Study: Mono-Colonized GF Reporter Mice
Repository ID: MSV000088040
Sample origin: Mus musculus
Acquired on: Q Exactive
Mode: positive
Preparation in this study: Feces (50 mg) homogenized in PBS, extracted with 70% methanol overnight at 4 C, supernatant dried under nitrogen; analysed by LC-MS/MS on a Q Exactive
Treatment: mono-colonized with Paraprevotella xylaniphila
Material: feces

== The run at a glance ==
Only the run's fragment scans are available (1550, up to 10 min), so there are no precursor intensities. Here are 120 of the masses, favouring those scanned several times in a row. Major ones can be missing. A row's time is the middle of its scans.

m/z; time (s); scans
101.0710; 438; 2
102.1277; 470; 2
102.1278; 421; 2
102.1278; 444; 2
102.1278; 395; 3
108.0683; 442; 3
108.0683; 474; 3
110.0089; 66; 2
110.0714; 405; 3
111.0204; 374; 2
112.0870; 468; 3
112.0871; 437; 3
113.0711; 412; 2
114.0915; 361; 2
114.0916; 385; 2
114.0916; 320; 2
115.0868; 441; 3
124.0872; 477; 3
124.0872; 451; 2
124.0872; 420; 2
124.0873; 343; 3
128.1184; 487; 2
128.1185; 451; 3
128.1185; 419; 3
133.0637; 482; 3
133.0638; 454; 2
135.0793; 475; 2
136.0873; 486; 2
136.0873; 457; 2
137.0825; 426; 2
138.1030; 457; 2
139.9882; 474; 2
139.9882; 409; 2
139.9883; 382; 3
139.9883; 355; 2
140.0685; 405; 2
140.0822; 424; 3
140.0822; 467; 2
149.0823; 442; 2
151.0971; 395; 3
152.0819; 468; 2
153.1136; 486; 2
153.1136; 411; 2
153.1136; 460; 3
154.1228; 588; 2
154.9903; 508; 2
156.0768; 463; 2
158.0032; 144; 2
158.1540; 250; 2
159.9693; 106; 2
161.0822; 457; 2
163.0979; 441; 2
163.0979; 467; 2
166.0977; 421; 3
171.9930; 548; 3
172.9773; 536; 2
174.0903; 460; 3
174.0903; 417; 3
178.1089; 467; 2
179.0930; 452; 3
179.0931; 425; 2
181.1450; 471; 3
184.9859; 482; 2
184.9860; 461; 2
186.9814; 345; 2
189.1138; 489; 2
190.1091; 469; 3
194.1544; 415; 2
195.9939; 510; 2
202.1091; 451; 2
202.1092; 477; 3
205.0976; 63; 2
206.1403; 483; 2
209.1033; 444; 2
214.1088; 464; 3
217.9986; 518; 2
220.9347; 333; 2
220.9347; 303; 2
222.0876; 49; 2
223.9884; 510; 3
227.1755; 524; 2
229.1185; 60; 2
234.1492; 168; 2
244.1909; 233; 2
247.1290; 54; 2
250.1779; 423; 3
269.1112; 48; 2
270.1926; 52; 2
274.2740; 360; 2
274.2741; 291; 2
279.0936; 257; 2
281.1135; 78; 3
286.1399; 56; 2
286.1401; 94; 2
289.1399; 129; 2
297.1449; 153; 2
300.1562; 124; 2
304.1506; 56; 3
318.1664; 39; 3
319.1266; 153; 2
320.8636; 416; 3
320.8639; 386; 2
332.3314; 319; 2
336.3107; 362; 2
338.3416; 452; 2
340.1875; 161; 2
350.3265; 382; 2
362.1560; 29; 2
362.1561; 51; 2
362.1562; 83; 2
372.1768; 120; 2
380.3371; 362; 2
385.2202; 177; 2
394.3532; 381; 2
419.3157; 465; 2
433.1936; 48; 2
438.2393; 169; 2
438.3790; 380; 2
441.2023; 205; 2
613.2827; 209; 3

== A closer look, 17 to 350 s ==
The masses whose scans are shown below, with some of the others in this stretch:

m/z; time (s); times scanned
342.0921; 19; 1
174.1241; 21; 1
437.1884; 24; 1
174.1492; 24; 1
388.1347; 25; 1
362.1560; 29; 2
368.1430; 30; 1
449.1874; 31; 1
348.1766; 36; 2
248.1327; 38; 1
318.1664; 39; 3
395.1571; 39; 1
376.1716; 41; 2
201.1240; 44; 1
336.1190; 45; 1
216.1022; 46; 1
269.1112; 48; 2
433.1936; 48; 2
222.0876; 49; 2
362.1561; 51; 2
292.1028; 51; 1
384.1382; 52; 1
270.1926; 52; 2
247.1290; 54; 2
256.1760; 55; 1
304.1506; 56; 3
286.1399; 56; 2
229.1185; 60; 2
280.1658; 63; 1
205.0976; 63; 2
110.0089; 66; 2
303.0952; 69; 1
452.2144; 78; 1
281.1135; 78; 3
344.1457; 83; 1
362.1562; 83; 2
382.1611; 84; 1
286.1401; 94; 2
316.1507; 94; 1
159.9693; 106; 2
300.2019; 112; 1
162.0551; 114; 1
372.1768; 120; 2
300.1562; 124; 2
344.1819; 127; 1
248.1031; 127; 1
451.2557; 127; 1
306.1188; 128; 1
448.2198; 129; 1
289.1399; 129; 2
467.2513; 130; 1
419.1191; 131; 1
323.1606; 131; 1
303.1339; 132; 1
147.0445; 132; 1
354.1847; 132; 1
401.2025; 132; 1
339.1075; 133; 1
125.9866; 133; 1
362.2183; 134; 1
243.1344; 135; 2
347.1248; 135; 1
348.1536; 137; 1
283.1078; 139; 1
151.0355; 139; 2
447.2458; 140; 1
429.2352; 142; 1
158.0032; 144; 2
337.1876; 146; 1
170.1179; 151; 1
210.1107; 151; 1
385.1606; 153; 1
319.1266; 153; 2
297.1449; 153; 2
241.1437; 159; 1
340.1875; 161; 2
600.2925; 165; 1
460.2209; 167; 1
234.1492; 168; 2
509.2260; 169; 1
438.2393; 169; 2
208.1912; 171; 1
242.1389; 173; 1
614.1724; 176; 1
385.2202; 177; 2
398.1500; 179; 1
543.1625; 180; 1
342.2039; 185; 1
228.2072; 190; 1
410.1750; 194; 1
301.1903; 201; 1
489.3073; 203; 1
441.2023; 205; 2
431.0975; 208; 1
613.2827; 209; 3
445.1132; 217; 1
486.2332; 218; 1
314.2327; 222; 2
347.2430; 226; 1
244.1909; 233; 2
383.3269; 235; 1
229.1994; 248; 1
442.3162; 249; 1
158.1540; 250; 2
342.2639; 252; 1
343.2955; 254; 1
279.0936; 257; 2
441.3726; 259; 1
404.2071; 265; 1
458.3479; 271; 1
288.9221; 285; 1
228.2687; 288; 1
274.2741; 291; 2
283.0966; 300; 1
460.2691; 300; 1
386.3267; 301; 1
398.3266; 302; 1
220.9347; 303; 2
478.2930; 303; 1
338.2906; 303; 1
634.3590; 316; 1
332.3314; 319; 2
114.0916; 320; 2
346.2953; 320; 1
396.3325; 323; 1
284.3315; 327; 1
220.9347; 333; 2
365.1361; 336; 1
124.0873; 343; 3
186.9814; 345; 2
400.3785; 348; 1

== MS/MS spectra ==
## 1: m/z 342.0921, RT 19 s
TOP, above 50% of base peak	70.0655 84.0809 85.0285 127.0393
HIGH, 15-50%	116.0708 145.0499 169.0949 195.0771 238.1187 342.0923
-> Ion C11H17N3NaO8+, likely [M+Na]+ of C11H17N3O8; structure open. Another ion of the same compound would help confirm this.
Assigned peaks:
70.0655 C4H8N+
84.0809 C5H10N+
85.0285 C4H5O2+
116.0708 C5H10NO2+
127.0393 C6H7O3+
145.0499 C6H9O4+ loss of C5H8N3NaO4
169.0949 C6H14N2NaO2+ loss of C5H3NO6
195.0771 C9H11N2O3+ loss of C2H6NNaO5
342.0923 C11H17N3NaO8+ (precursor)

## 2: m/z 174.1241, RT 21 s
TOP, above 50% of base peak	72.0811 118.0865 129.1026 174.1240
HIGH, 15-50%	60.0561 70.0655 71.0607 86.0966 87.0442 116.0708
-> Ion C7H16N3O2+, likely [M+H]+ of C7H15N3O2; structure open.
Assigned peaks:
70.0655 C4H8N+ loss of C3H8N2O2
71.0607 C3H7N2+ loss of C4H9NO2
72.0811 C4H10N+ loss of C3H6N2O2
86.0966 C5H12N+ loss of C2H4N2O2
87.0442 C4H7O2+ loss of C3H9N3
116.0708 C5H10NO2+ loss of C2H6N2
118.0865 C5H12NO2+ loss of C2H4N2
129.1026 C6H13N2O+ loss of CH3NO
174.1240 C7H16N3O2+ (precursor)
Structure candidates for C7H15N3O2 [M+H]+, most likely first:
0.05 CN=C(N)NC(C(=O)O)C(C)C (in silico)
0.04 CN=C(NC)NCCCC(=O)O (in silico)
0.04 NIO, CC(=N)NCCCC(N)C(=O)O
0.87 other

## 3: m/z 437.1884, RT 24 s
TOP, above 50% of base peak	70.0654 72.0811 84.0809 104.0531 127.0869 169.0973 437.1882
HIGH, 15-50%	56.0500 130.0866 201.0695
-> By mass alone: 130.0866 C6H12NO2+, 84.0809 C5H10N+, 72.0811 C4H10N+, 70.0654 C4H8N+, 56.0500 C3H6N+. Tentative formulas, best first: C16H29N4O10+ 0.35. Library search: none.

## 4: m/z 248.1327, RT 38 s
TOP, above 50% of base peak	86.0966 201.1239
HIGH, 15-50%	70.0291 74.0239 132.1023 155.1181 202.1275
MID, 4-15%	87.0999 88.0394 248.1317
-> Ion C10H19N2O5+, likely [M+H]+ of C10H18N2O5; structure open. What was isolated is the M+1 isotope of that ion.

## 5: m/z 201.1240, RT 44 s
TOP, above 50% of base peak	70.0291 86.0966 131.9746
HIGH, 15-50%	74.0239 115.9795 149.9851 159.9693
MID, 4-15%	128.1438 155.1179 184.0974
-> Composition C9H17N2O3+; not identified further. Likely class: Carboxylic acids and derivatives. May be an in-source fragment.
Assigned peaks:
70.0291 C3H4NO+ loss of C6H13NO2
74.0239 C2H4NO2+ loss of C7H13NO
86.0966 C5H12N+ loss of C4H5NO3
155.1179 C8H15N2O+ loss of CH2O2
184.0974 C9H14NO3+ loss of NH3

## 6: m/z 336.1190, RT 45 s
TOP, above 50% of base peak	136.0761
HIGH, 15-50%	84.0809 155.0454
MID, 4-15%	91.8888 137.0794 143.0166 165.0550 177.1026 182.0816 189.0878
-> Ion formula probably C15H18N3O6+.
Assigned peaks:
84.0809 C5H10N+
136.0761 C8H10NO+
155.0454 C6H7N2O3+ loss of C9H11NO3
165.0550 C9H9O3+ loss of C6H9N3O3
177.1026 C10H13N2O+ loss of C5H5NO5
182.0816 C9H12NO3+ loss of C6H6N2O3
189.0878 C7H13N2O4+ loss of C8H5NO2
Structure candidates for C15H19N3O7 [M+H-H2O]+, most likely first:
0.11 Asp-Gly-Tyr, NC(CC(=O)O)C(=O)NCC(=O)NC(Cc1ccc(O)cc1)C(=O)O
0.89 other

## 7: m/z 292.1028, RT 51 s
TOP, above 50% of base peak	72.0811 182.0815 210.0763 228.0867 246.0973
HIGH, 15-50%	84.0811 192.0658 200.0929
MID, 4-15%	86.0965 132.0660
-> Composition C11H18NO8+; not identified further.
Assigned peaks:
72.0811 C4H10N+
84.0811 C5H10N+
86.0965 C5H12N+
132.0660 C5H10NO3+ loss of C6H8O5
182.0815 C9H12NO3+ loss of C2H6O5
192.0658 C10H10NO3+
200.0929 C9H14NO4+ loss of C2H4O4
210.0763 C10H12NO4+
228.0867 C10H14NO5+ loss of CH2O2 + H2O
246.0973 C10H16NO6+ loss of CH2O2

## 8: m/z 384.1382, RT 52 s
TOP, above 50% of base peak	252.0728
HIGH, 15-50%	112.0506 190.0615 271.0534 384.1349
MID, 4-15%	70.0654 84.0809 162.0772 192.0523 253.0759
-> Ion C14H23N3NaO8+, likely [M+Na]+ of C14H23N3O8; structure open. Likely class: Polypeptides. Another ion of the same compound would help confirm this.
Assigned peaks:
70.0654 C4H8N+
84.0809 C5H10N+
112.0506 C4H6N3O+
162.0772 C6H12NO4+
190.0615 C9H8N3O2+
252.0728 C8H14NO8+ loss of C6H9N2Na
271.0534 C8H12N2NaO7+ loss of C6H11NO
384.1349 C14H23N3NaO8+ (precursor)

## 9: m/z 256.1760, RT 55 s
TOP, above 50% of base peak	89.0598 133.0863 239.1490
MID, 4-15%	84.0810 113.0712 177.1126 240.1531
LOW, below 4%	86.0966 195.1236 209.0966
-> Best structure, with high confidence: pentaethylene glycol, OCCOCCOCCOCCOCCO (C10H22O6, [M+NH4]+).
Assigned peaks:
89.0598 C4H9O2+ (*CCOCCO)
133.0863 C6H13O3+ (*CCOCCOCCO)
177.1126 C8H17O4+ (*CCOCCOCCOCCO)
239.1490 C10H23O6+ loss of NH3
Structure candidates for C10H22O6 [M+NH4]+, most likely first:
0.90 pentaethylene glycol, OCCOCCOCCOCCOCCO
0.10 other

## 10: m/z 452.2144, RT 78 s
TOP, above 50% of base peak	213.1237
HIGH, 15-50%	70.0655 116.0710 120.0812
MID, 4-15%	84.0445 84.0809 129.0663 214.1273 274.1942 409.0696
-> Ion C20H30N5O7+, likely [M+H]+ of C20H29N5O7; structure open. Likely class: Polypeptides.
Assigned peaks:
70.0655 C4H8N+
84.0445 C4H6NO+
84.0809 C5H10N+
116.0710 C5H10NO2+
120.0812 C8H10N+
129.0663 C5H9N2O2+
213.1237 C10H17N2O3+
Structure candidates for C20H29N5O7 [M+H]+, most likely first:
0.21 NC(=O)CCC(NC(=O)C1CCC(=O)N1)C(=O)N1CCCC1C(=O)N1CCCC1C(=O)O (in silico)
0.79 other

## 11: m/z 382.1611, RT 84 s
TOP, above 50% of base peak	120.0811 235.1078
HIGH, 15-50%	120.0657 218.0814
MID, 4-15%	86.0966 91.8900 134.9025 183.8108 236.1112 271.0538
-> Ion C17H24N3O7+, likely [M+H]+ of C17H23N3O7; structure open. Likely class: Polypeptides.
Assigned peaks:
86.0966 C5H12N+
120.0657 C4H10NO3+
120.0811 C8H10N+
218.0814 C12H12NO3+ loss of C5H12N2O4
235.1078 C12H15N2O3+ loss of C5H9NO4
Structure candidates for C17H23N3O7 [M+H]+, most likely first:
0.11 Asp-Phe-Thr, CC(O)C(NC(=O)C(Cc1ccccc1)NC(=O)C(N)CC(=O)O)C(=O)O
0.05 Phe-Asp-Thr, CC(O)C(NC(=O)C(CC(=O)O)NC(=O)C(N)Cc1ccccc1)C(=O)O
0.84 other

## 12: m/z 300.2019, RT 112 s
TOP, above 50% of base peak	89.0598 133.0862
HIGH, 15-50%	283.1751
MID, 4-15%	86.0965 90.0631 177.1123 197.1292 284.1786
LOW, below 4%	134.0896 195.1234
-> Best structure, with high confidence: Hexaethylene glycol, OCCOCCOCCOCCOCCOCCO (C12H26O7, [M+NH4]+). Likely class: Organooxygen compounds.
Assigned peaks:
89.0598 C4H9O2+ (*CCOCCO)
133.0862 C6H13O3+ (*CCOCCOCCO)
283.1751 C12H27O7+ loss of NH3
Structure candidates for C12H26O7 [M+NH4]+, most likely first:
0.92 Hexaethylene glycol, OCCOCCOCCOCCOCCOCCO
0.08 other

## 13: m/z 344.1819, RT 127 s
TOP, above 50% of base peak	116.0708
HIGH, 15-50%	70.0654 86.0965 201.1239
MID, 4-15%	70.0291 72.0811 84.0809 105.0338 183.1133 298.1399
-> [M+H]+ of C15H25N3O6; a weak lead is Asp-Ile-Pro, CCC(C)C(NC(=O)C(N)CC(=O)O)C(=O)N1CCCC1C(=O)O or something close to it. Likely class: Carboxylic acids and derivatives.
Assigned peaks:
70.0291 C3H4NO+
70.0654 C4H8N+
72.0811 C4H10N+
84.0809 C5H10N+
86.0965 C5H12N+
105.0338 C7H5O+
116.0708 C5H10NO2+
183.1133 C9H15N2O2+ loss of C6H11NO4
201.1239 C9H17N2O3+ loss of C6H9NO3
298.1399 C13H20N3O5+ loss of C2H6O

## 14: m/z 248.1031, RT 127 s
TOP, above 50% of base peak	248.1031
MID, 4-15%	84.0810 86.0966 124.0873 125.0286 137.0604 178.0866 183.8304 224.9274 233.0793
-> Ion formula probably C12H14N3O3+.
Assigned peaks:
84.0810 C5H10N+ loss of C7H4N2O3
124.0873 C6H10N3+ loss of C6H4O3
137.0604 C8H9O2+ loss of C4H5N3O
178.0866 C10H12NO2+ loss of C2H2N2O
233.0793 C11H11N3O3+•
248.1031 C12H14N3O3+ (precursor)
Structure candidates for C12H13N3O3 [M+H]+, most likely first:
0.11 COc1cc(C=C2C(=O)N=C(N)N2C)ccc1O
0.89 other

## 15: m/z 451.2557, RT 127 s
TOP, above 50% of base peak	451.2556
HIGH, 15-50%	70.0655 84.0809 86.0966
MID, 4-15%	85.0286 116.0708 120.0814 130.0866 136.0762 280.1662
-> By mass alone: 136.0762 C8H10NO+, 130.0866 C6H12NO2+, 120.0814 C8H10N+, 116.0708 C5H10NO2+, 86.0966 C5H12N+, 85.0286 C4H5O2+, 84.0809 C5H10N+, 70.0655 C4H8N+. No formula scored well. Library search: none.

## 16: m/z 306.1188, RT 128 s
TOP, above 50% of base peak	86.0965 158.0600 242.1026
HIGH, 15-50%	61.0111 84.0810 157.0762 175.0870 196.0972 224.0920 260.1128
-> Composition C12H20NO8+; not identified further. Likely class: Carboxylic acids and derivatives.
Assigned peaks:
84.0810 C5H10N+
86.0965 C5H12N+
158.0600 C10H8NO+
196.0972 C10H14NO3+ loss of C2H6O5
224.0920 C11H14NO4+
242.1026 C11H16NO5+ loss of CH2O2 + H2O
260.1128 C11H18NO6+ loss of CH2O2

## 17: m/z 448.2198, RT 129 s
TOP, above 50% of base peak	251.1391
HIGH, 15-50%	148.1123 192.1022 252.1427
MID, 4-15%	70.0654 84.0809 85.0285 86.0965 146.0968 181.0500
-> By mass alone: 148.1123 C10H14N+, 146.0968 C10H12N+, 86.0965 C5H12N+, 85.0285 C4H5O2+, 84.0809 C5H10N+, 70.0654 C4H8N+. No formula scored well. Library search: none.

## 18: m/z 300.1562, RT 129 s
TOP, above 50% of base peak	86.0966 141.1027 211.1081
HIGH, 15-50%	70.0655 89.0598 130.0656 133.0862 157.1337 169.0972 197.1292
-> Ion C13H22N3O5+, likely [M+H]+ of C13H21N3O5; structure open. Likely class: Carboxylic acids and derivatives. This scan alone may not settle the call.
Assigned peaks:
70.0655 C4H8N+
86.0966 C5H12N+
89.0598 C4H9O2+
130.0656 C9H8N+
133.0862 C6H13O3+ loss of C7H9N3O2
141.1027 C7H13N2O+ loss of C6H9NO4
157.1337 C8H17N2O+ loss of C5H5NO4
169.0972 C8H13N2O2+ loss of C5H9NO3
197.1292 C10H17N2O2+ loss of C3H5NO3
211.1081 C10H15N2O3+ loss of C3H7NO2

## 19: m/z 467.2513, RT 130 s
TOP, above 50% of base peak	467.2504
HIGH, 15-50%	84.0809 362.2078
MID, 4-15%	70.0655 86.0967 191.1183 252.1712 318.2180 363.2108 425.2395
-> Ion C22H35N4O7+, likely [M+H]+ of C22H34N4O7; structure open. Likely class: Carboxylic acids and derivatives.
Assigned peaks:
70.0655 C4H8N+
84.0809 C5H10N+
86.0967 C5H12N+
191.1183 C11H15N2O+
252.1712 C13H22N3O2+
318.2180 C18H28N3O2+ loss of C4H7NO5
362.2078 C19H28N3O4+ loss of C3H7NO3
425.2395 C20H33N4O6+ loss of C2H2O
467.2504 C22H35N4O7+ (precursor)
Structure candidates for C22H34N4O7 [M+H]+, most likely first:
0.13 CC(=O)NC(CCCCN=c1ccn(CCCCC(NC(C)=O)C(=O)O)c(C)c1O)C(=O)O
0.87 other

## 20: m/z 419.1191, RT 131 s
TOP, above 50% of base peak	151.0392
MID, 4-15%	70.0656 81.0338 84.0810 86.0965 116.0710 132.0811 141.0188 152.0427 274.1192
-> By mass alone: 116.0710 C5H10NO2+, 86.0965 C5H12N+, 84.0810 C5H10N+, 70.0656 C4H8N+. No formula scored well. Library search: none.

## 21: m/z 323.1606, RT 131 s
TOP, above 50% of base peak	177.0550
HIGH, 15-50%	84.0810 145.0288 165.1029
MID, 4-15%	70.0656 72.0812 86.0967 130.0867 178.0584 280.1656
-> By mass alone: 165.1029 C9H13N2O+, 130.0867 C6H12NO2+, 86.0967 C5H12N+, 84.0810 C5H10N+, 72.0812 C4H10N+, 70.0656 C4H8N+. Tentative formulas, best first: C16H23N2O5+ 0.45. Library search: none.

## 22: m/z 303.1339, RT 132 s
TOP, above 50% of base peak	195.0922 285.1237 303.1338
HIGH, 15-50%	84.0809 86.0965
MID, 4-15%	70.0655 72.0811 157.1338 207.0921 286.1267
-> Tentatively Aspergillspin B, OCC(O)C(O)CC(O)c1nccc2c1[nH]c1ccccc12 (C16H18N2O4, [M+H]+).
Assigned peaks:
70.0655 C4H8N+
72.0811 C4H10N+
84.0809 C5H10N+
86.0965 C5H12N+
195.0922 C13H11N2+ loss of C3H8O4
207.0921 C14H11N2+
285.1237 C16H17N2O3+ loss of H2O
303.1338 C16H19N2O4+ (precursor)
Structure candidates for C16H18N2O4 [M+H]+, most likely first:
0.62 Aspergillspin B, OCC(O)C(O)CC(O)c1nccc2c1[nH]c1ccccc12
0.38 other

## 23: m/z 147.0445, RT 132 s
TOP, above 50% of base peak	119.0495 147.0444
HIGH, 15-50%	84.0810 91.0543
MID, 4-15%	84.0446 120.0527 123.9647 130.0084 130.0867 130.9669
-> Precursor loses CO to 119.0495. By mass alone: 91.0543 C7H7+, 84.0810 C5H10N+, 84.0446 C4H6NO+. No formula scored well. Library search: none.

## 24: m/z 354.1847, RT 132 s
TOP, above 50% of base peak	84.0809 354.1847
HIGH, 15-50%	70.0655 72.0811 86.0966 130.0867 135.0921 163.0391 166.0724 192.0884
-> Composition C17H28N3O3S+; not identified further. This scan alone may not settle the call.
Assigned peaks:
70.0655 C4H8N+
72.0811 C4H10N+
84.0809 C5H10N+
86.0966 C5H12N+
130.0867 C6H12NO2+
135.0921 C8H11N2+
163.0391 C9H7O3+ loss of C8H21N3S
354.1847 C17H28N3O3S+ (precursor)

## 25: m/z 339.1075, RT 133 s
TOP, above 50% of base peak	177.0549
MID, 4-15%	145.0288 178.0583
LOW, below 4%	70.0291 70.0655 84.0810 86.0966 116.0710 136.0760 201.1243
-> Ion formula probably C16H19O8+. This spectrum alone may not be enough to confirm it.
Assigned peaks:
145.0288 C9H5O2+ loss of C7H14O6
177.0549 C10H9O3+ loss of C6H10O5

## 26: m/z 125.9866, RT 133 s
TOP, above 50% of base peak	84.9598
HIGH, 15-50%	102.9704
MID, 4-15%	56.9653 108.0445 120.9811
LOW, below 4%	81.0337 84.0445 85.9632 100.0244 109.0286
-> Likely calcium adduct ion: CaC3H4NO2+.

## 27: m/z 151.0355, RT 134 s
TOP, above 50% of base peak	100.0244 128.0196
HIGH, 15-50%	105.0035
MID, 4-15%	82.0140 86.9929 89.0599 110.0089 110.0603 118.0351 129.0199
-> Likely magnesium adduct ion: MgC5H7N2O2+.

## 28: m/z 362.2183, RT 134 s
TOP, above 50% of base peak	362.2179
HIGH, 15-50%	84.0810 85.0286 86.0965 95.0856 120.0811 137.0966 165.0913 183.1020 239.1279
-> Likely the lipid CAR 10:1;O3 (C17H31NO7, [M+H]+).
Assigned peaks:
84.0810 C5H10N+
85.0286 C4H5O2+
86.0965 C5H12N+
95.0856 C7H11+
120.0811 C8H10N+
137.0966 C9H13O+
165.0913 C10H13O2+
183.1020 C10H15O3+ loss of C7H17NO4
362.2179 C17H32NO7+ (precursor)

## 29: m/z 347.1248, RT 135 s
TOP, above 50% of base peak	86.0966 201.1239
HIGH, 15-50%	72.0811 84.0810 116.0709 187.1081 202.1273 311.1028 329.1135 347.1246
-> Ion formula probably C17H19N2O6+. This spectrum alone may not be enough to confirm it.
Assigned peaks:
72.0811 C4H10N+
84.0810 C5H10N+
86.0966 C5H12N+
116.0709 C5H10NO2+
311.1028 C17H15N2O4+ loss of 2 H2O
329.1135 C17H17N2O5+ loss of H2O
347.1246 C17H19N2O6+ (precursor)

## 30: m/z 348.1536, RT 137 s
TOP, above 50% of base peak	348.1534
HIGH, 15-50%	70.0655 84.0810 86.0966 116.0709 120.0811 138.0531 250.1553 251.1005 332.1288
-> Composition C15H23N3NaO5+; not identified further. Likely class: Carboxylic acids and derivatives. Another ion of the same compound would help confirm this.
Assigned peaks:
70.0655 C4H8N+
84.0810 C5H10N+
86.0966 C5H12N+
116.0709 C5H10NO2+
120.0811 C8H10N+
138.0531 C5H9NNaO2+
250.1553 C13H20N3O2+ loss of C2H3NaO3
251.1005 C10H16N2NaO4+ loss of C5H7NO
348.1534 C15H23N3NaO5+ (precursor)

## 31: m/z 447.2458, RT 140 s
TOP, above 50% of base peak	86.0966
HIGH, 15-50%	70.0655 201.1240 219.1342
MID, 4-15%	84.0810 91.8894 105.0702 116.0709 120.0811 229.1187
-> Ion C19H35N4O8+, likely [M+H]+ of C19H34N4O8; structure open.
Assigned peaks:
70.0655 C4H8N+
84.0810 C5H10N+
86.0966 C5H12N+
105.0702 C8H9+
116.0709 C5H10NO2+
120.0811 C8H10N+
201.1240 C9H17N2O3+
219.1342 C9H19N2O4+
229.1187 C10H17N2O4+
Structure candidates for C19H34N4O8 [M+H]+, most likely first:
0.16 CCC(C)C(NC(=O)C(CCC(=O)O)NC(=O)C(N)C(C)C)C(=O)NC(CO)C(=O)O (in silico)
0.84 other

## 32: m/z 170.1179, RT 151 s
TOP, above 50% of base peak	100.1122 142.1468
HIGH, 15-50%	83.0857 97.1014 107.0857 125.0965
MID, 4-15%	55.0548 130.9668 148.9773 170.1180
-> Ion C9H16NO2+, likely [M+H]+ of C9H15NO2; structure open.
Assigned peaks:
55.0548 C4H7+ loss of C5H9NO2
83.0857 C6H11+ loss of C3H5NO2
97.1014 C7H13+ loss of C2H3NO2
100.1122 C6H14N+ loss of C3H2O2
107.0857 C8H11+ loss of CH5NO2
125.0965 C8H13O+ loss of CH3NO
170.1180 C9H16NO2+ (precursor)

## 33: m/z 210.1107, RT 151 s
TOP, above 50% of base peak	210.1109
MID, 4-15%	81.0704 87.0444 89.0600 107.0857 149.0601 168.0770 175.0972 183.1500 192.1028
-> Ion formula probably C9H17NNaO3+. Another ion of the same compound would help confirm this.
Assigned peaks:
81.0704 C6H9+ loss of C3H8NNaO3
87.0444 C4H7O2+ loss of C5H10NNaO
89.0600 C4H9O2+ loss of C5H8NNaO
107.0857 C8H11+
210.1109 C9H17NNaO3+ (precursor)

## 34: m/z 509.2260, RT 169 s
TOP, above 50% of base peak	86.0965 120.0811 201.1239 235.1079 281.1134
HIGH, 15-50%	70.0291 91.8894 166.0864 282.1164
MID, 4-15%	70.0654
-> Ion C23H33N4O9+, likely [M+H]+ of C23H32N4O9; structure open. Likely class: Polypeptides.
Assigned peaks:
70.0291 C3H4NO+
70.0654 C4H8N+
86.0965 C5H12N+
120.0811 C8H10N+
166.0864 C9H12NO2+
201.1239 C9H17N2O3+
235.1079 C12H15N2O3+
281.1134 C13H17N2O5+

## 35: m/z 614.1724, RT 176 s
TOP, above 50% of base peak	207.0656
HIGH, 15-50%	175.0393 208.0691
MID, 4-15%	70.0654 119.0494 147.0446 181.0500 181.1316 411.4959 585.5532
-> Composition C26H32NO16+; not identified further.
Assigned peaks:
119.0494 C8H7O+
147.0446 C9H7O2+
175.0393 C10H7O3+
181.0500 C9H9O4+
207.0656 C11H11O4+

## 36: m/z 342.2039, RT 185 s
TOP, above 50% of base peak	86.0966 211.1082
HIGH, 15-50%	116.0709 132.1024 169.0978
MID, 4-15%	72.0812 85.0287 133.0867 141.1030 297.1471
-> Ion C16H28N3O5+, likely [M+H]+ of C16H27N3O5; structure open. Likely class: Carboxylic acids and derivatives.
Assigned peaks:
72.0812 C4H10N+
85.0287 C4H5O2+
86.0966 C5H12N+
116.0709 C5H10NO2+
132.1024 C6H14NO2+
133.0867 C6H13O3+
141.1030 C7H13N2O+
169.0978 C8H13N2O2+ loss of C8H15NO3
211.1082 C10H15N2O3+ loss of C6H13NO2

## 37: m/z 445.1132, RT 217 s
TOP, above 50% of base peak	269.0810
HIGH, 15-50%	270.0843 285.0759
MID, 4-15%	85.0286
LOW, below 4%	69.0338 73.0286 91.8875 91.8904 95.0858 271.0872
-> Ion C22H21O10+, likely [M+H]+ of C22H20O10; structure open. Likely class: Flavonoids.
Assigned peaks:
85.0286 C4H5O2+
269.0810 C16H13O4+ loss of C6H8O6
285.0759 C16H13O5+ loss of C6H8O5

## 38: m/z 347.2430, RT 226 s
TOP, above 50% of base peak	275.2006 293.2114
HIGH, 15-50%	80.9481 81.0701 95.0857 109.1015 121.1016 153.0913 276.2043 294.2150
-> Ion C18H35O6+, likely [M+H]+ of C18H34O6; structure open.
Assigned peaks:
81.0701 C6H9+
95.0857 C7H11+
109.1015 C8H13+
121.1016 C9H13+
153.0913 C9H13O2+
275.2006 C18H27O2+
293.2114 C18H29O3+ loss of 3 H2O

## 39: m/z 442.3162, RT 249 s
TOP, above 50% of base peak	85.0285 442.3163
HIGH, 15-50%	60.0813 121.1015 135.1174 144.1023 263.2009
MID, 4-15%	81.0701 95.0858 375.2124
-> Level 3: CAR 17:2;O2 | C24H43NO6 | [M+H]+.
Assigned peaks:
60.0813 C3H10N+
81.0701 C6H9+
85.0285 C4H5O2+
95.0858 C7H11+
121.1015 C9H13+
135.1174 C10H15+
144.1023 C7H14NO2+
263.2009 C17H27O2+ loss of C7H17NO4
442.3163 C24H44NO6+ (precursor)

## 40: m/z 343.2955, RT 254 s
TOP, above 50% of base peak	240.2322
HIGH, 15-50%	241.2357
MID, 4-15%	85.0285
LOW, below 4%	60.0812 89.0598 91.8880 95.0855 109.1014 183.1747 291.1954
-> Composition C19H39N2O3+; not identified further. Likely class: Carboxylic acids and derivatives.
Assigned peaks:
85.0285 C4H5O2+
240.2322 C15H30NO+ loss of C4H9NO2

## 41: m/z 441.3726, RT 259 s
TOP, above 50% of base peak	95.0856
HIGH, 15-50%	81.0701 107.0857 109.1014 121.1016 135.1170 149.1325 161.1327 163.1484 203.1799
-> Composition C30H49O2+; not identified further. Likely class: Prenol lipids.
Assigned peaks:
81.0701 C6H9+
95.0856 C7H11+
107.0857 C8H11+
109.1014 C8H13+
121.1016 C9H13+
135.1170 C10H15+
149.1325 C11H17+
161.1327 C12H17+
163.1484 C12H19+
203.1799 C15H23+

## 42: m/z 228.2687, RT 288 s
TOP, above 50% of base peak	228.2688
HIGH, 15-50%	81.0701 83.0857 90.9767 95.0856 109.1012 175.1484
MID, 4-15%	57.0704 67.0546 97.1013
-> Ion formula probably C15H34N+.

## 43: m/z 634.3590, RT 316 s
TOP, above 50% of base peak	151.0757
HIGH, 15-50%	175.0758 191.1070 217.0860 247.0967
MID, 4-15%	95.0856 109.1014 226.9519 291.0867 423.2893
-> Ion C34H52NO10+, likely [M+NH4]+ of C34H48O10; structure open.
Assigned peaks:
95.0856 C7H11+
109.1014 C8H13+
151.0757 C9H11O2+
175.0758 C11H11O2+
191.1070 C12H15O2+
217.0860 C13H13O3+
247.0967 C14H15O4+
291.0867 C15H15O6+
423.2893 C28H39O3+

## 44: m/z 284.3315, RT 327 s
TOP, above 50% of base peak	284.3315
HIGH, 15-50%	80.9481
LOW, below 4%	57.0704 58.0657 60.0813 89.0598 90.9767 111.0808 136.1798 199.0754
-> Ion formula probably C19H42N+.

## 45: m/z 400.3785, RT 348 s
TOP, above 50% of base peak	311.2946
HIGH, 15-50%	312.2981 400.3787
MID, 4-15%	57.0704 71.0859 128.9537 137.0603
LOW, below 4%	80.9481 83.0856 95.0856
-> Composition C24H50NO3+; not identified further.
Assigned peaks:
57.0704 C4H9+
71.0859 C5H11+
311.2946 C20H39O2+ loss of C4H11NO
400.3787 C24H50NO3+ (precursor)
Structure candidates for C24H50NO3 [M]+, most likely first:
0.42 2-hydroxyethyl-dimethyl-(2-octadecanoyloxyethyl)azanium, CCCCCCCCCCCCCCCCCC(=O)OCC[N+](C)(C)CCO
0.58 other

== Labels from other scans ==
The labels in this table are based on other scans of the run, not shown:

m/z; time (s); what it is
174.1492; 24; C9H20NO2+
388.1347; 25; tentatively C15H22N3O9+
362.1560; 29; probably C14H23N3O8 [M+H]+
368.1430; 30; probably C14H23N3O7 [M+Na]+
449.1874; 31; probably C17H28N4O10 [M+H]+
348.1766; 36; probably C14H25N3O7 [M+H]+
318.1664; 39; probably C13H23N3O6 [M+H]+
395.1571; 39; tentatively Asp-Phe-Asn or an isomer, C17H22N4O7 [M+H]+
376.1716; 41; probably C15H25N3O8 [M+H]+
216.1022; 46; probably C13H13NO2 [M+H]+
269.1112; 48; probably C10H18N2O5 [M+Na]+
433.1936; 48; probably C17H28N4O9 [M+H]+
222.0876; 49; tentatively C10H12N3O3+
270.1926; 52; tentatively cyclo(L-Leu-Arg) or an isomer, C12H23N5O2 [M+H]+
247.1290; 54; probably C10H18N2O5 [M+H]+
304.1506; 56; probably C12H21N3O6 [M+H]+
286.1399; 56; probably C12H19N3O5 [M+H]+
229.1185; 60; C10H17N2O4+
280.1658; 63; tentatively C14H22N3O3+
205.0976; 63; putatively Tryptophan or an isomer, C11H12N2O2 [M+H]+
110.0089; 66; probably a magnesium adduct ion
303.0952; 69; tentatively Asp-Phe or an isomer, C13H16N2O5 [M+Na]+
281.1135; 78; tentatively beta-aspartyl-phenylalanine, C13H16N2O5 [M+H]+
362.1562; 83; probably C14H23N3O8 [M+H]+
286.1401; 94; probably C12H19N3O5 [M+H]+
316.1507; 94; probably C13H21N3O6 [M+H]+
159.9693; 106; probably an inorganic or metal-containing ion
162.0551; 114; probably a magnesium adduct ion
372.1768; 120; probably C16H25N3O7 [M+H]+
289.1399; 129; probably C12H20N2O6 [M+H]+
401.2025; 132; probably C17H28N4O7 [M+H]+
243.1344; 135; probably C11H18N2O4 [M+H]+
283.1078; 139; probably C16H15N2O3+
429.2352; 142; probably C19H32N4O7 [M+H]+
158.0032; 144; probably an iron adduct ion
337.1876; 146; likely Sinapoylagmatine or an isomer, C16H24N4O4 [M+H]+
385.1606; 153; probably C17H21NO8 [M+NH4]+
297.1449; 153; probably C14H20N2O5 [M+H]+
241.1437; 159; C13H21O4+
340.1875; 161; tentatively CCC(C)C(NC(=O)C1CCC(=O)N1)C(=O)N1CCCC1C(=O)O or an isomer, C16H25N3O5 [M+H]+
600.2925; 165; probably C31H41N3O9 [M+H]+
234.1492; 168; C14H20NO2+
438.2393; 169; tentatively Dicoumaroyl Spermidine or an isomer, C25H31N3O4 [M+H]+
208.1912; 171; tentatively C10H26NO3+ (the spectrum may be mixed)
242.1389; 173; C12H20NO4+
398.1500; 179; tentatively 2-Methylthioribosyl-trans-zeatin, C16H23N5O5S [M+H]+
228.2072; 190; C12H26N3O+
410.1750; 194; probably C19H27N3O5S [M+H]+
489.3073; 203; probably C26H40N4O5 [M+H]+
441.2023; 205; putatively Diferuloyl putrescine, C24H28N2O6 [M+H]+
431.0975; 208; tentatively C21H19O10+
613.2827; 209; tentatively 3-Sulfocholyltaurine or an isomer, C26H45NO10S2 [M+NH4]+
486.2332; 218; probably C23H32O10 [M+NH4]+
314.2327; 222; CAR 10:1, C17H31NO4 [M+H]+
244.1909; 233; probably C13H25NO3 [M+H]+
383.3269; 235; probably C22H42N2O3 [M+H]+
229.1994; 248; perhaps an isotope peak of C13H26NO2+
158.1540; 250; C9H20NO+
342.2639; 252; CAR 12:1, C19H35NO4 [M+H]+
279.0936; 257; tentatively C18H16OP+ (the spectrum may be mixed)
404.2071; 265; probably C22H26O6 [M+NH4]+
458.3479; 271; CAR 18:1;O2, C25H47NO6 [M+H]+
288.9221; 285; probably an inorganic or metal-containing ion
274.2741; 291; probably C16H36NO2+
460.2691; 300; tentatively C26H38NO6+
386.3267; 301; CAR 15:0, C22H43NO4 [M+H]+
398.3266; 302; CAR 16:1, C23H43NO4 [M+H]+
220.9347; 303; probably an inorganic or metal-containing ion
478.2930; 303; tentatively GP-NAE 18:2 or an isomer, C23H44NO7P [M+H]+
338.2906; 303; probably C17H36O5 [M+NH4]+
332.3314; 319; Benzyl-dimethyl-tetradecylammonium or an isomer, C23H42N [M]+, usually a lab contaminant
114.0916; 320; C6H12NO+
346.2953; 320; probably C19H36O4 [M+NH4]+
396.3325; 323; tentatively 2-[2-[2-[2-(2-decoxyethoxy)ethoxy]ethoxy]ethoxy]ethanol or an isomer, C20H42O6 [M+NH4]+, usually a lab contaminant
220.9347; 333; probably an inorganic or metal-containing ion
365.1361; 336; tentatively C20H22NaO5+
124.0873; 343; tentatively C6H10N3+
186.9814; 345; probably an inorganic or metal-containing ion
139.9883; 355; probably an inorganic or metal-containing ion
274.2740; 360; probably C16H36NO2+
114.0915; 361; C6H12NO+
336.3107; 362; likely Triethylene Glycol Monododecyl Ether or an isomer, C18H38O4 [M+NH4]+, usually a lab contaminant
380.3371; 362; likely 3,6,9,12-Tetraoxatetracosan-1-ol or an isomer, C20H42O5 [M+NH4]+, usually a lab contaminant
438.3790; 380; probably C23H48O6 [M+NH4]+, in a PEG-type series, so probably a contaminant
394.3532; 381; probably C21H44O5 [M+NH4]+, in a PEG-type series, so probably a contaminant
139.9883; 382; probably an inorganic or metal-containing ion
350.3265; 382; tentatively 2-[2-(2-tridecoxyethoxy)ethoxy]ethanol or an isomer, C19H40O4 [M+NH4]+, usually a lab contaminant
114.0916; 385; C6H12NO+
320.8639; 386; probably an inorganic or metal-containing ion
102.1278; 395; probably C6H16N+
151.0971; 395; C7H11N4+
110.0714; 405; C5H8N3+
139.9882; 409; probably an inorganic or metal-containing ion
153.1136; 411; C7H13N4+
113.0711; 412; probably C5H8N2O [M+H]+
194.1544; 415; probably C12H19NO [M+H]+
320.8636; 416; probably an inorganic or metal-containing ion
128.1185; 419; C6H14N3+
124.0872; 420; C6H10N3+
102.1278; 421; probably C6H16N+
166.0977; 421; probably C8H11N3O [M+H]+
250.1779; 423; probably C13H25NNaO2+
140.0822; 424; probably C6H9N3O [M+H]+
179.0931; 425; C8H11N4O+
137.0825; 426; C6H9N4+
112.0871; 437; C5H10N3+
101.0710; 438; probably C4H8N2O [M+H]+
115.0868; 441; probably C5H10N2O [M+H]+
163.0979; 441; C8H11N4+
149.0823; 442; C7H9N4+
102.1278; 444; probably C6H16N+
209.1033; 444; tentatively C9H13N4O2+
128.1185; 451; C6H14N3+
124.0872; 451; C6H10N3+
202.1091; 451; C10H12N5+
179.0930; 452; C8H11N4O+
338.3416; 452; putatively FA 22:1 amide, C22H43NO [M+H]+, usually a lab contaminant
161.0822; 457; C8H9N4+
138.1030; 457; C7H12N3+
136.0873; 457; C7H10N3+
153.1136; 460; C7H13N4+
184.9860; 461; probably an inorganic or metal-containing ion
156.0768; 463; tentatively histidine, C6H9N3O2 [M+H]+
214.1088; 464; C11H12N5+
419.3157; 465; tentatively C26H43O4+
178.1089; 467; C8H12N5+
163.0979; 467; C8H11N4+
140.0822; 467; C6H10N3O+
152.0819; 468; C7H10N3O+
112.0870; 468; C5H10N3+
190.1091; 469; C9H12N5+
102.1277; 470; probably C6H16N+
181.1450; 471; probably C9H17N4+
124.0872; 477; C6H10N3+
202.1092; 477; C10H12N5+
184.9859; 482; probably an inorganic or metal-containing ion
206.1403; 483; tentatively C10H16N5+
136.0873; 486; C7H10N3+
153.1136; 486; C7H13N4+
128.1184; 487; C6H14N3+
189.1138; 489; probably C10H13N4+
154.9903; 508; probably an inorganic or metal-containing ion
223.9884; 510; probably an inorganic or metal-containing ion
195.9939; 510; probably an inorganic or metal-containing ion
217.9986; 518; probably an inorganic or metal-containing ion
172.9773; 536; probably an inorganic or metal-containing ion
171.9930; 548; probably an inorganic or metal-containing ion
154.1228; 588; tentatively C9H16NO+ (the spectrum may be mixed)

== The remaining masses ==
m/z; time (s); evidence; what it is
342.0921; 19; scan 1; probably C11H17N3O8 [M+Na]+
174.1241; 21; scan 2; probably C7H15N3O2 [M+H]+
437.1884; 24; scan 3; unknown
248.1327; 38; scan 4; perhaps an isotope peak of C10H19N2O5+
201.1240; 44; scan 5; C9H17N2O3+
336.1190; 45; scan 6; tentatively C15H18N3O6+
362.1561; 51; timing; probably [M+H]+ of the molecule that gives 384.1382 (C14H23N3O8)
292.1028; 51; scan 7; C11H18NO8+
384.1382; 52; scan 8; probably C14H23N3O8 [M+Na]+
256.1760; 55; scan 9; pentaethylene glycol, C10H22O6 [M+NH4]+, usually a lab contaminant
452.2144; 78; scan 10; probably C20H29N5O7 [M+H]+
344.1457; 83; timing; probably [M+H-H2O]+ of the molecule that gives 362.1562 (C14H23N3O8)
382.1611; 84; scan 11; probably C17H23N3O7 [M+H]+
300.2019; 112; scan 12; Hexaethylene glycol, C12H26O7 [M+NH4]+, usually a lab contaminant
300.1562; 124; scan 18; probably C13H21N3O5 [M+H]+
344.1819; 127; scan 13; tentatively Asp-Ile-Pro or an isomer, C15H25N3O6 [M+H]+
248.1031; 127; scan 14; tentatively C12H14N3O3+
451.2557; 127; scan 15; unknown
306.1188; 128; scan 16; C12H20NO8+
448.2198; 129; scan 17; unknown
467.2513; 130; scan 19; probably C22H34N4O7 [M+H]+
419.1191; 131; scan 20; unknown
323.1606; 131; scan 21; unknown
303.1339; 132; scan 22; tentatively Aspergillspin B, C16H18N2O4 [M+H]+
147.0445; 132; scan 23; unknown
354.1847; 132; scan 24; probably C17H28N3O3S+
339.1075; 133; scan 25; tentatively C16H19O8+
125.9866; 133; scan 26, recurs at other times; probably a calcium adduct ion (perhaps background, or a peak's tail)
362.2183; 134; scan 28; likely CAR 10:1;O3, C17H31NO7 [M+H]+
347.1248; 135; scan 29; tentatively C17H19N2O6+
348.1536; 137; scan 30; probably C15H23N3NaO5+
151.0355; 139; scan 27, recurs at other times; probably a magnesium adduct ion (perhaps background, or a peak's tail)
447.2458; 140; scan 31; probably C19H34N4O8 [M+H]+
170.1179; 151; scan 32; probably C9H15NO2 [M+H]+
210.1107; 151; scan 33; tentatively C9H17NNaO3+
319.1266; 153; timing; probably [M+Na]+ of the molecule that gives 297.1449 (C14H20N2O5)
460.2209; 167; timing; probably [M+Na]+ of the molecule that gives 438.2393 (tentatively Dicoumaroyl Spermidine or an isomer)
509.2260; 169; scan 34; probably C23H32N4O9 [M+H]+
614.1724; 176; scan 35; C26H32NO16+
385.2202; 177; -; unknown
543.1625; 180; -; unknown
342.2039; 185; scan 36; probably C16H27N3O5 [M+H]+
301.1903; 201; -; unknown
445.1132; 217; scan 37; probably C22H20O10 [M+H]+
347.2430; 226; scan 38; probably C18H34O6 [M+H]+
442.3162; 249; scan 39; CAR 17:2;O2, C24H43NO6 [M+H]+
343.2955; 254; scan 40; C19H39N2O3+
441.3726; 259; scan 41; C30H49O2+
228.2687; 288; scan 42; tentatively C15H34N+
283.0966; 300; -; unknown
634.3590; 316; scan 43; probably C34H48O10 [M+NH4]+
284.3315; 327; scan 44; tentatively C19H42N+
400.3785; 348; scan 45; C24H50NO3+
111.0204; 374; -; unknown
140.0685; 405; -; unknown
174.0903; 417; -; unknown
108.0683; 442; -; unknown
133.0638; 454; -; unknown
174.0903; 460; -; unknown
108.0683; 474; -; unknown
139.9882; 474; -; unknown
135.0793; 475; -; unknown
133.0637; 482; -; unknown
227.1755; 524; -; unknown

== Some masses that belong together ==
- At 52 s, 2 masses probably come from one molecule, C14H23N3O8: 384.1382 [M+Na]+ and 362.1561 [M+H]+.
- At 83 s, 2 masses probably come from one molecule, C14H23N3O8: 362.1562 [M+H]+ and 344.1457 [M+H-H2O]+.
- At 153 s, 2 masses probably come from one molecule, C14H20N2O5: 297.1449 [M+H]+ and 319.1266 [M+Na]+.
- At 169 s, 2 masses probably come from one molecule, tentatively Dicoumaroyl Spermidine or an isomer (C25H31N3O4): 438.2393 [M+H]+ and 460.2209 [M+Na]+.